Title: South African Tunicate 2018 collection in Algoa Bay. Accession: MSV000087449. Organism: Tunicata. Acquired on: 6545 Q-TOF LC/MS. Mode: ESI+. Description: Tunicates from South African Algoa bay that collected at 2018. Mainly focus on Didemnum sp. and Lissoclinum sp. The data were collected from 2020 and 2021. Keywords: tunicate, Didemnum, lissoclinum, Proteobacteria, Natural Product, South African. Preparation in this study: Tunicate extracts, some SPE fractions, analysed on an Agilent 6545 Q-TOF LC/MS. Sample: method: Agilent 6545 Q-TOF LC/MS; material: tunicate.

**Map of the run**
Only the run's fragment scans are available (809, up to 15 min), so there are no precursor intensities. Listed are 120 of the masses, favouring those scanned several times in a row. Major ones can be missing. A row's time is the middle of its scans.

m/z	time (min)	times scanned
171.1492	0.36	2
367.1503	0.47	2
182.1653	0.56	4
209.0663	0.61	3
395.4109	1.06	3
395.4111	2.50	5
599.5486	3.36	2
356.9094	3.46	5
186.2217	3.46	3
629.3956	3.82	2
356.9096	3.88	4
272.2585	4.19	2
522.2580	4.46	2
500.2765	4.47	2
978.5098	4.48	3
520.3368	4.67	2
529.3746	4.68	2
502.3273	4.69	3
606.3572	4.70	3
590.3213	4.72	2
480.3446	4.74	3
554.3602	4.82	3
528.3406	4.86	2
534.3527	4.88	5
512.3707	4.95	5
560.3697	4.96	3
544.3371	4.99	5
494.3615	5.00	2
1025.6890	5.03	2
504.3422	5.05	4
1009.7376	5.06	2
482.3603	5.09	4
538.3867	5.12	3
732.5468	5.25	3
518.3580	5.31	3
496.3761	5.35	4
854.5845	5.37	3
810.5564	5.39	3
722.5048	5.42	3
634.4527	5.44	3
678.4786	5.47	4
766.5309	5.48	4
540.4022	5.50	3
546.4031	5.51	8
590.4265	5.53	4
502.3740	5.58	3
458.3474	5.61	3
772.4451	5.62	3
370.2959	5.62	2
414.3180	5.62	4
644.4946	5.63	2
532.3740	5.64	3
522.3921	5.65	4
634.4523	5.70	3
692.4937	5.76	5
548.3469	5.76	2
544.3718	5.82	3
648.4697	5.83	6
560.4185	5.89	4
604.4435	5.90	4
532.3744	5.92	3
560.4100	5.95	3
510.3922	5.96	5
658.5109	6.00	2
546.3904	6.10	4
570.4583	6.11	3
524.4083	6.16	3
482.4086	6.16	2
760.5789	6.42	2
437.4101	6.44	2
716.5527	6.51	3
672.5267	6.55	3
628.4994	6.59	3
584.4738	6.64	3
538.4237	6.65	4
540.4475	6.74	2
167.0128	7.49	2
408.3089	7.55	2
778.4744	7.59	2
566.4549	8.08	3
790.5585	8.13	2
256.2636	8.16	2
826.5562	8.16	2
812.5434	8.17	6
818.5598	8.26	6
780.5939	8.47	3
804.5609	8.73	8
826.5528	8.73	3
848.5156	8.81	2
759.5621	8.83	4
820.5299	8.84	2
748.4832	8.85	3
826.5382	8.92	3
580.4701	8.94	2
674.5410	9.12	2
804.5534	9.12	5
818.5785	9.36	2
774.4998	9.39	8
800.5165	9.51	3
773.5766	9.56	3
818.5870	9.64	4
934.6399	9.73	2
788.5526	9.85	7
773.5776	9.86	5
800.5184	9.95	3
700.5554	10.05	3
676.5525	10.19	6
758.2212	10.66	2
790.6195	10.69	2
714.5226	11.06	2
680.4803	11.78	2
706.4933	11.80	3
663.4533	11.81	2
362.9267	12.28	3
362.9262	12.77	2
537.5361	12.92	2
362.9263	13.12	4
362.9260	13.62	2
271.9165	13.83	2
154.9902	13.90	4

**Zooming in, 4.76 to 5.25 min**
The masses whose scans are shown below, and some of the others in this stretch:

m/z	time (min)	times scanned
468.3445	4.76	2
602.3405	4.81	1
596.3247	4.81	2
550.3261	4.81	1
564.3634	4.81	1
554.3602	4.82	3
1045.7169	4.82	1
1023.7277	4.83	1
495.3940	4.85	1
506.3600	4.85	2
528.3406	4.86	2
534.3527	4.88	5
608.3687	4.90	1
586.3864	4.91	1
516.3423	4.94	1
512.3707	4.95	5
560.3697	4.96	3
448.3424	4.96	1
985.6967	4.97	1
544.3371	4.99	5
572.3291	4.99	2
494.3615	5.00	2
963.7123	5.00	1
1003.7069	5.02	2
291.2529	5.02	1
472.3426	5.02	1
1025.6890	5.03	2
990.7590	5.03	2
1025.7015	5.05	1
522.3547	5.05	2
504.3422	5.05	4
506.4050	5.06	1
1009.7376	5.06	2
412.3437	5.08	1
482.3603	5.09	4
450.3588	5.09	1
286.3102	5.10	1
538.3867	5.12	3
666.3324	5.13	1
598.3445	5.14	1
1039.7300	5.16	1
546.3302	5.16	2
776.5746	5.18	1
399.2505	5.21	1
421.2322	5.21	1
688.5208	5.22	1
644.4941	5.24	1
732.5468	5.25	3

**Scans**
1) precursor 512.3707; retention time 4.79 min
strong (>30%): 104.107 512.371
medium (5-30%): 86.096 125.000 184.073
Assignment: Ion formula C25H55NO7P+; adduct and structure open. Class: Glycerophospholipids.
Peak assignments:
  86.096: C5H12N+
  104.107: C5H14NO+
  125.000: C2H6O4P+
  512.371: precursor

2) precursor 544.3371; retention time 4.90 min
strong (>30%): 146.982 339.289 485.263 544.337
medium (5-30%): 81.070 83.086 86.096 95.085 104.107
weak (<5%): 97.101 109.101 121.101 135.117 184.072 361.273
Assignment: A weak lead: LPC 18:1, C26H52NO7P, [M+Na]+.
Peak assignments:
  81.070: C6H9+
  83.086: C6H11+
  86.096: C5H12N+
  95.085: C7H11+
  97.101: C7H13+
  104.107: C5H14NO+
  135.117: C10H15+
  146.982: C2H5NaO4P+
  485.263: C23H43NaO7P+
  544.337: precursor

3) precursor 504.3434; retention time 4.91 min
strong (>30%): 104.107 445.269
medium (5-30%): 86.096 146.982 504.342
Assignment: A weak lead: LPC O-16:0, C24H52NO6P, [M+Na]+.
Peak assignments:
  86.096: C5H12N+
  104.107: C5H14NO+
  146.982: C2H5NaO4P+
  445.269: C21H43NaO6P+
  504.342: precursor

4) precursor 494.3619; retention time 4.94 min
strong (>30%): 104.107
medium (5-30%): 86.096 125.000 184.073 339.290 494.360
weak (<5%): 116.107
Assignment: [M+H]+ of LPC O-17:1, C25H52NO6P.
Peak assignments:
  86.096: C5H12N+
  104.107: C5H14NO+
  125.000: C2H6O4P+
  339.290: C21H39O3+
  494.360: precursor

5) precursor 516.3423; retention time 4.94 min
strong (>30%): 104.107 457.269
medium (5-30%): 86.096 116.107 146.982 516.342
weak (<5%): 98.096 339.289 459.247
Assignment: Comes out with scan 4, and the two masses fit one molecule, C25H52NO6P, as [M+H]+ there and [M+Na]+ here. That would make the ion C25H52NNaO6P+.
Peak assignments:
  86.096: C5H12N+
  104.107: C5H14NO+
  116.107: C6H14NO+
  146.982: C2H5NaO4P+
  457.269: C22H43NaO6P+
  516.342: precursor

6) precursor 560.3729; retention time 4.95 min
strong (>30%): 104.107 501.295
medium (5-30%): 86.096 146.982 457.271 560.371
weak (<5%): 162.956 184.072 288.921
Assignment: Likely formula C27H56NO7P ([M+Na]+, ion C27H56NNaO7P+). Class: Glycerophospholipids.
Peak assignments:
  86.096: C5H12N+
  104.107: C5H14NO+
  146.982: C2H5NaO4P+
  457.271: C22H43NaO6P+
  501.295: C24H47NaO7P+
  560.371: precursor

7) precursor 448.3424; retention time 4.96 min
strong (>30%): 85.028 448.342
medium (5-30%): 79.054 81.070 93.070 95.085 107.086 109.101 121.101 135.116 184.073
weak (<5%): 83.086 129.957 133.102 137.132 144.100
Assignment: Level 3: C27H45NO4 | [M+H]+ | CAR 20:4 or isomer. Class: acylcarnitine.
Peak assignments:
  79.054: C6H7+
  81.070: C6H9+
  83.086: C6H11+
  85.028: C4H5O2+
  93.070: C7H9+
  95.085: C7H11+
  107.086: C8H11+
  109.101: C8H13+
  133.102: C10H13+
  135.116: C10H15+
  448.342: precursor

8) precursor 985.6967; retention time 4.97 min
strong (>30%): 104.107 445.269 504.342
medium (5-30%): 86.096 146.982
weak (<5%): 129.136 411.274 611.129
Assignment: Tentative composition C48H104N2NaO12P2+. Class: Glycerophospholipids.
Peak assignments:
  86.096: C5H12N+
  104.107: C5H14NO+

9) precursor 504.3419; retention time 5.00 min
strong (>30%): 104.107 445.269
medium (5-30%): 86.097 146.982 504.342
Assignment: A weak lead: LPC O-16:0, C24H52NO6P, [M+Na]+.
Peak assignments:
  86.097: C5H12N+
  104.107: C5H14NO+
  146.982: C2H5NaO4P+
  445.269: C21H43NaO6P+
  504.342: precursor

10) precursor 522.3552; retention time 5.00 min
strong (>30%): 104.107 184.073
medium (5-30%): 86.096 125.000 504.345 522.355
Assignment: Appears at about the same time as scan 2, and the two masses fit one molecule, C26H52NO7P, as [M+Na]+ there and [M+H]+ here. LPC 18:1, C26H52NO7P, [M+H]+; lysophosphatidylcholine by its class-specific fragments.
Peak assignments:
  86.096: C5H12N+
  104.107: C5H14NO+
  125.000: C2H6O4P+
  504.345: C26H51NO6P+
  522.355: precursor

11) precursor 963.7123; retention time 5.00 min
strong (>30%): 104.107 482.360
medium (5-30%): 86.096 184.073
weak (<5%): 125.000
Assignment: Elutes with scan 3, and together they fit one molecule, C24H52NO6P, as [M+Na]+ there and [2M+H]+ here. The ion is then C48H105N2O12P2+.
Peak assignments:
  86.096: C5H12N+
  104.107: C5H14NO+
  125.000: C2H6O4P+

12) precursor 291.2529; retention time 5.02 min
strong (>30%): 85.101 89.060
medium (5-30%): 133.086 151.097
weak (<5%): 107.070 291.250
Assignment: Likely formula C16H34O4 ([M+H]+, ion C16H35O4+). Class: Organooxygen compounds.
Peak assignments:
  85.101: C6H13+
  151.097: C6H15O4+
  291.250: precursor

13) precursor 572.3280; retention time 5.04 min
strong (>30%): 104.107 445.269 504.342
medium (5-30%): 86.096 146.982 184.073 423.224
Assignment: Tentative composition C27H52NNaO8P+. This ion alone may not settle the call.
Peak assignments:
  86.096: C5H12N+
  104.107: C5H14NO+
  146.982: C2H5NaO4P+
  423.224: C21H37NaO5P+

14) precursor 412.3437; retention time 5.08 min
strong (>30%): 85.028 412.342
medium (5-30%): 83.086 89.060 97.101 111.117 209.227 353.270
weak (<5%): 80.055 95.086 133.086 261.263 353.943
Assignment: Ion formula C24H46NO4+; adduct and structure open. Class: Fatty Acyls.
Peak assignments:
  83.086: C6H11+
  85.028: C4H5O2+
  95.086: C7H11+
  97.101: C7H13+
  111.117: C8H15+
  209.227: C15H29+
  353.270: C21H37O4+
  412.342: precursor

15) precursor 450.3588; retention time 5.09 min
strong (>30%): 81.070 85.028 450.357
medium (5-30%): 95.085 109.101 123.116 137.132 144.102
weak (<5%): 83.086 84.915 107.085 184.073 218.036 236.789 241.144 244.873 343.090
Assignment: Ion formula C27H48NO4+; adduct and structure open. Class: Prenol lipids.
Peak assignments:
  81.070: C6H9+
  83.086: C6H11+
  85.028: C4H5O2+
  95.085: C7H11+
  107.085: C8H11+
  109.101: C8H13+
  123.116: C9H15+
  137.132: C10H17+
  144.102: C7H14NO2+
  241.144: C13H21O4+
  450.357: precursor

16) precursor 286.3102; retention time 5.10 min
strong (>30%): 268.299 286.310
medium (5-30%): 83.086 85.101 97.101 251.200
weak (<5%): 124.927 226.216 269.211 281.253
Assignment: Likely formula C18H39NO ([M+H]+, ion C18H40NO+).
Peak assignments:
  83.086: C6H11+
  85.101: C6H13+
  97.101: C7H13+
  268.299: C18H38N+
  286.310: precursor

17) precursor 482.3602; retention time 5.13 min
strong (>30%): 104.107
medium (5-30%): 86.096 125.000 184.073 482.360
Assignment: This mass peaks at the same time as that of scan 3, and together they fit one molecule, C24H52NO6P, as [M+Na]+ there and [M+H]+ here. Probably LPC O-16:0, C24H52NO6P, as [M+H]+.
Peak assignments:
  86.096: C5H12N+
  104.107: C5H14NO+
  125.000: C2H6O4P+
  482.360: precursor

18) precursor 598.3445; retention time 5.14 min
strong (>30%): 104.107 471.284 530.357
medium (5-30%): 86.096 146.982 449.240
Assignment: By mass alone: 104.107 C5H14NO+, 86.096 C5H12N+. Formula: undetermined. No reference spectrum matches.

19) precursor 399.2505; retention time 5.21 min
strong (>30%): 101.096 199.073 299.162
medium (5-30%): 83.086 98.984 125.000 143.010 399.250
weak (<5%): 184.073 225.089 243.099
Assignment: Level 2: Tri(butoxyethyl)phosphate | C18H39O7P | [M+H]+ | O(CCCC)CCOP(=O)(OCCOCCCC)OCCOCCCC. Belongs to Organic phosphoric acids and derivatives.
Peak assignments:
  83.086: C6H11+
  98.984: H4O4P+
  101.096: C6H13O+ (piece *CCOCCCC)
  125.000: C2H6O4P+
  143.010: C2H8O5P+
  199.073: C6H16O5P+
  225.089: C8H18O5P+
  243.099: C8H20O6P+
  299.162: C12H28O6P+ (piece *OP(=O)(OCCOCCCC)OCCOCCCC)
  399.250: precursor

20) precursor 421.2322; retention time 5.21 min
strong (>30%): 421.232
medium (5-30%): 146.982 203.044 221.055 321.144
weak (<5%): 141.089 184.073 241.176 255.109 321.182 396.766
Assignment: Elutes with scan 19, and together they fit one molecule, C18H39O7P, as [M+H]+ there and [M+Na]+ here. So this ion is probably C18H39NaO7P+.
Peak assignments:
  141.089: C6H14NaO2+
  146.982: C2H5NaO4P+
  203.044: C6H13NaO4P+
  221.055: C6H15NaO5P+
  321.144: C12H27NaO6P+
  421.232: precursor
Possible structures for C18H39O7P [M+Na]+ (probability):
  Tri(butoxyethyl)phosphate, CCCCOCCOP(=O)(OCCOCCCC)OCCOCCCC, p=0.17
  not listed, p=0.83

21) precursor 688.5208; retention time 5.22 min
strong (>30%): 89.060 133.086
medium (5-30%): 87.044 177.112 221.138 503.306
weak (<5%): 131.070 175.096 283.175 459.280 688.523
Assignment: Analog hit: Polidocanol | CCCCCCCCCCCCOCCOCCOCCOCCOCCOCCOCCOCCOCCO | [M+NH4]+ | delta +88.0524 | +C4H8O2. That gives C34H70O12 ([M+NH4]+). The formula is firmer than the structure.
Peak assignments:
  87.044: C4H7O2+
  89.060: C4H9O2+
  131.070: C6H11O3+
  133.086: C6H13O3+
  175.096: C8H15O4+
  177.112: C8H17O4+
  221.138: C10H21O5+
  283.175: C12H27O7+
  459.280: C20H43O11+
  503.306: C22H47O12+
  688.523: precursor

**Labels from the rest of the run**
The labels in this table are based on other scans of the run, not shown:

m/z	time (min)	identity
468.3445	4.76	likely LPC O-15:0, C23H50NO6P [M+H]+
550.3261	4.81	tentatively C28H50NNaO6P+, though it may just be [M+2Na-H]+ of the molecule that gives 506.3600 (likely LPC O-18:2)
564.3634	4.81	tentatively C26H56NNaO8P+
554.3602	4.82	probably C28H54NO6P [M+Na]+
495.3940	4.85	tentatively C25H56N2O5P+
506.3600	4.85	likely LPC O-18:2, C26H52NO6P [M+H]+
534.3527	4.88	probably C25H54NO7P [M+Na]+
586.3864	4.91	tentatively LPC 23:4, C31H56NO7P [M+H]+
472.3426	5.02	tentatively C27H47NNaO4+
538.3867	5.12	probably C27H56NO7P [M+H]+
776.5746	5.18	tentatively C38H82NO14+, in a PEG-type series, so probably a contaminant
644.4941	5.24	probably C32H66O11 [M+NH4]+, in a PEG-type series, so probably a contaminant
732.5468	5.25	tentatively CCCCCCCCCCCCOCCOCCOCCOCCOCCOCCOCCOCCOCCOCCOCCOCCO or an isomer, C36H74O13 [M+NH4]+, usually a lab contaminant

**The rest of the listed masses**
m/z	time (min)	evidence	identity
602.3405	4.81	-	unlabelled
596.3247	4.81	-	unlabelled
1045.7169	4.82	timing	probably [2M+Na]+ of the molecule that gives 534.3527 (C25H54NO7P)
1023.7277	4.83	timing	probably [2M+H]+ of the molecule that gives 534.3527 (C25H54NO7P)
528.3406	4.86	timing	probably [M+Na]+ of the molecule that gives 506.3600 (likely LPC O-18:2)
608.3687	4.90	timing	probably [M+Na]+ of the molecule that gives 586.3864 (tentatively LPC 23:4)
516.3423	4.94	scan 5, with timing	probably [M+Na]+ of the molecule that gives 494.3615 (LPC O-17:1)
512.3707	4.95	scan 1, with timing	probably [M+H]+ of the molecule that gives 534.3527 (C25H54NO7P)
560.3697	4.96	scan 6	probably C27H56NO7P [M+Na]+
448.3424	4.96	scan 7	tentatively CAR 20:4 or an isomer, C27H45NO4 [M+H]+
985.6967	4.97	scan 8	tentatively C48H104N2NaO12P2+
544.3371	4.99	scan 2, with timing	probably [M+Na]+ of the molecule that gives 522.3547 (LPC 18:1)
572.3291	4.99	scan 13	tentatively C27H52NNaO8P+
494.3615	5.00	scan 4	LPC O-17:1, C25H52NO6P [M+H]+
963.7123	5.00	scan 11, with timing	probably [2M+H]+ of the molecule that gives 482.3603 (likely LPC O-16:0)
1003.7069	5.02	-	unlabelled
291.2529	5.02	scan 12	probably C16H34O4 [M+H]+
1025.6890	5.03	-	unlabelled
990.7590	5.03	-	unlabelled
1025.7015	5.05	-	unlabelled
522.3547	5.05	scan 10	LPC 18:1, C26H52NO7P [M+H]+
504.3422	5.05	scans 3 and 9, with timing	probably [M+Na]+ of the molecule that gives 482.3603 (likely LPC O-16:0)
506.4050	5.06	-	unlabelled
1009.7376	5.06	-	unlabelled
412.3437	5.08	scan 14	C24H46NO4+
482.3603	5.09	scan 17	likely LPC O-16:0, C24H52NO6P [M+H]+
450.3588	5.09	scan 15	C27H48NO4+
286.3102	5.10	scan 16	probably C18H39NO [M+H]+
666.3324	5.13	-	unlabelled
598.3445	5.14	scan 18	unlabelled
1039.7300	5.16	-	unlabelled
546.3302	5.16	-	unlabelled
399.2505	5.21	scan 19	putatively Tri(butoxyethyl)phosphate, C18H39O7P [M+H]+, usually a lab contaminant
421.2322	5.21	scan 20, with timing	probably [M+Na]+ of the molecule that gives 399.2505 (putatively Tri(butoxyethyl)phosphate), usually a lab contaminant
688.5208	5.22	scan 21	probably C34H70O12 [M+NH4]+, in a PEG-type series, so probably a contaminant

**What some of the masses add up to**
- At 4.85 min, 2 masses probably come from one molecule, likely LPC O-18:2 (C26H52NO6P): 506.3600 [M+H]+ and 528.3406 [M+Na]+.
- At 4.88 min, 4 masses probably come from one molecule, C25H54NO7P: 534.3527 [M+Na]+, 512.3707 [M+H]+, 1023.7277 [2M+H]+ and 1045.7169 [2M+Na]+.
- At 4.91 min, 2 masses probably come from one molecule, tentatively LPC 23:4 (C31H56NO7P): 586.3864 [M+H]+ and 608.3687 [M+Na]+.
- At 5.00 min, 2 masses probably come from one molecule, LPC O-17:1 (C25H52NO6P): 494.3615 [M+H]+ and 516.3423 [M+Na]+.
- At 5.05 min, 2 masses probably come from one molecule, LPC 18:1 (C26H52NO7P): 522.3547 [M+H]+ and 544.3371 [M+Na]+.
- At 5.09 min, 3 masses probably come from one molecule, likely LPC O-16:0 (C24H52NO6P): 482.3603 [M+H]+, 504.3422 [M+Na]+ and 963.7123 [2M+H]+.
- At 5.21 min, 2 masses probably come from one molecule, putatively Tri(butoxyethyl)phosphate (C18H39O7P), usually a lab contaminant: 399.2505 [M+H]+ and 421.2322 [M+Na]+.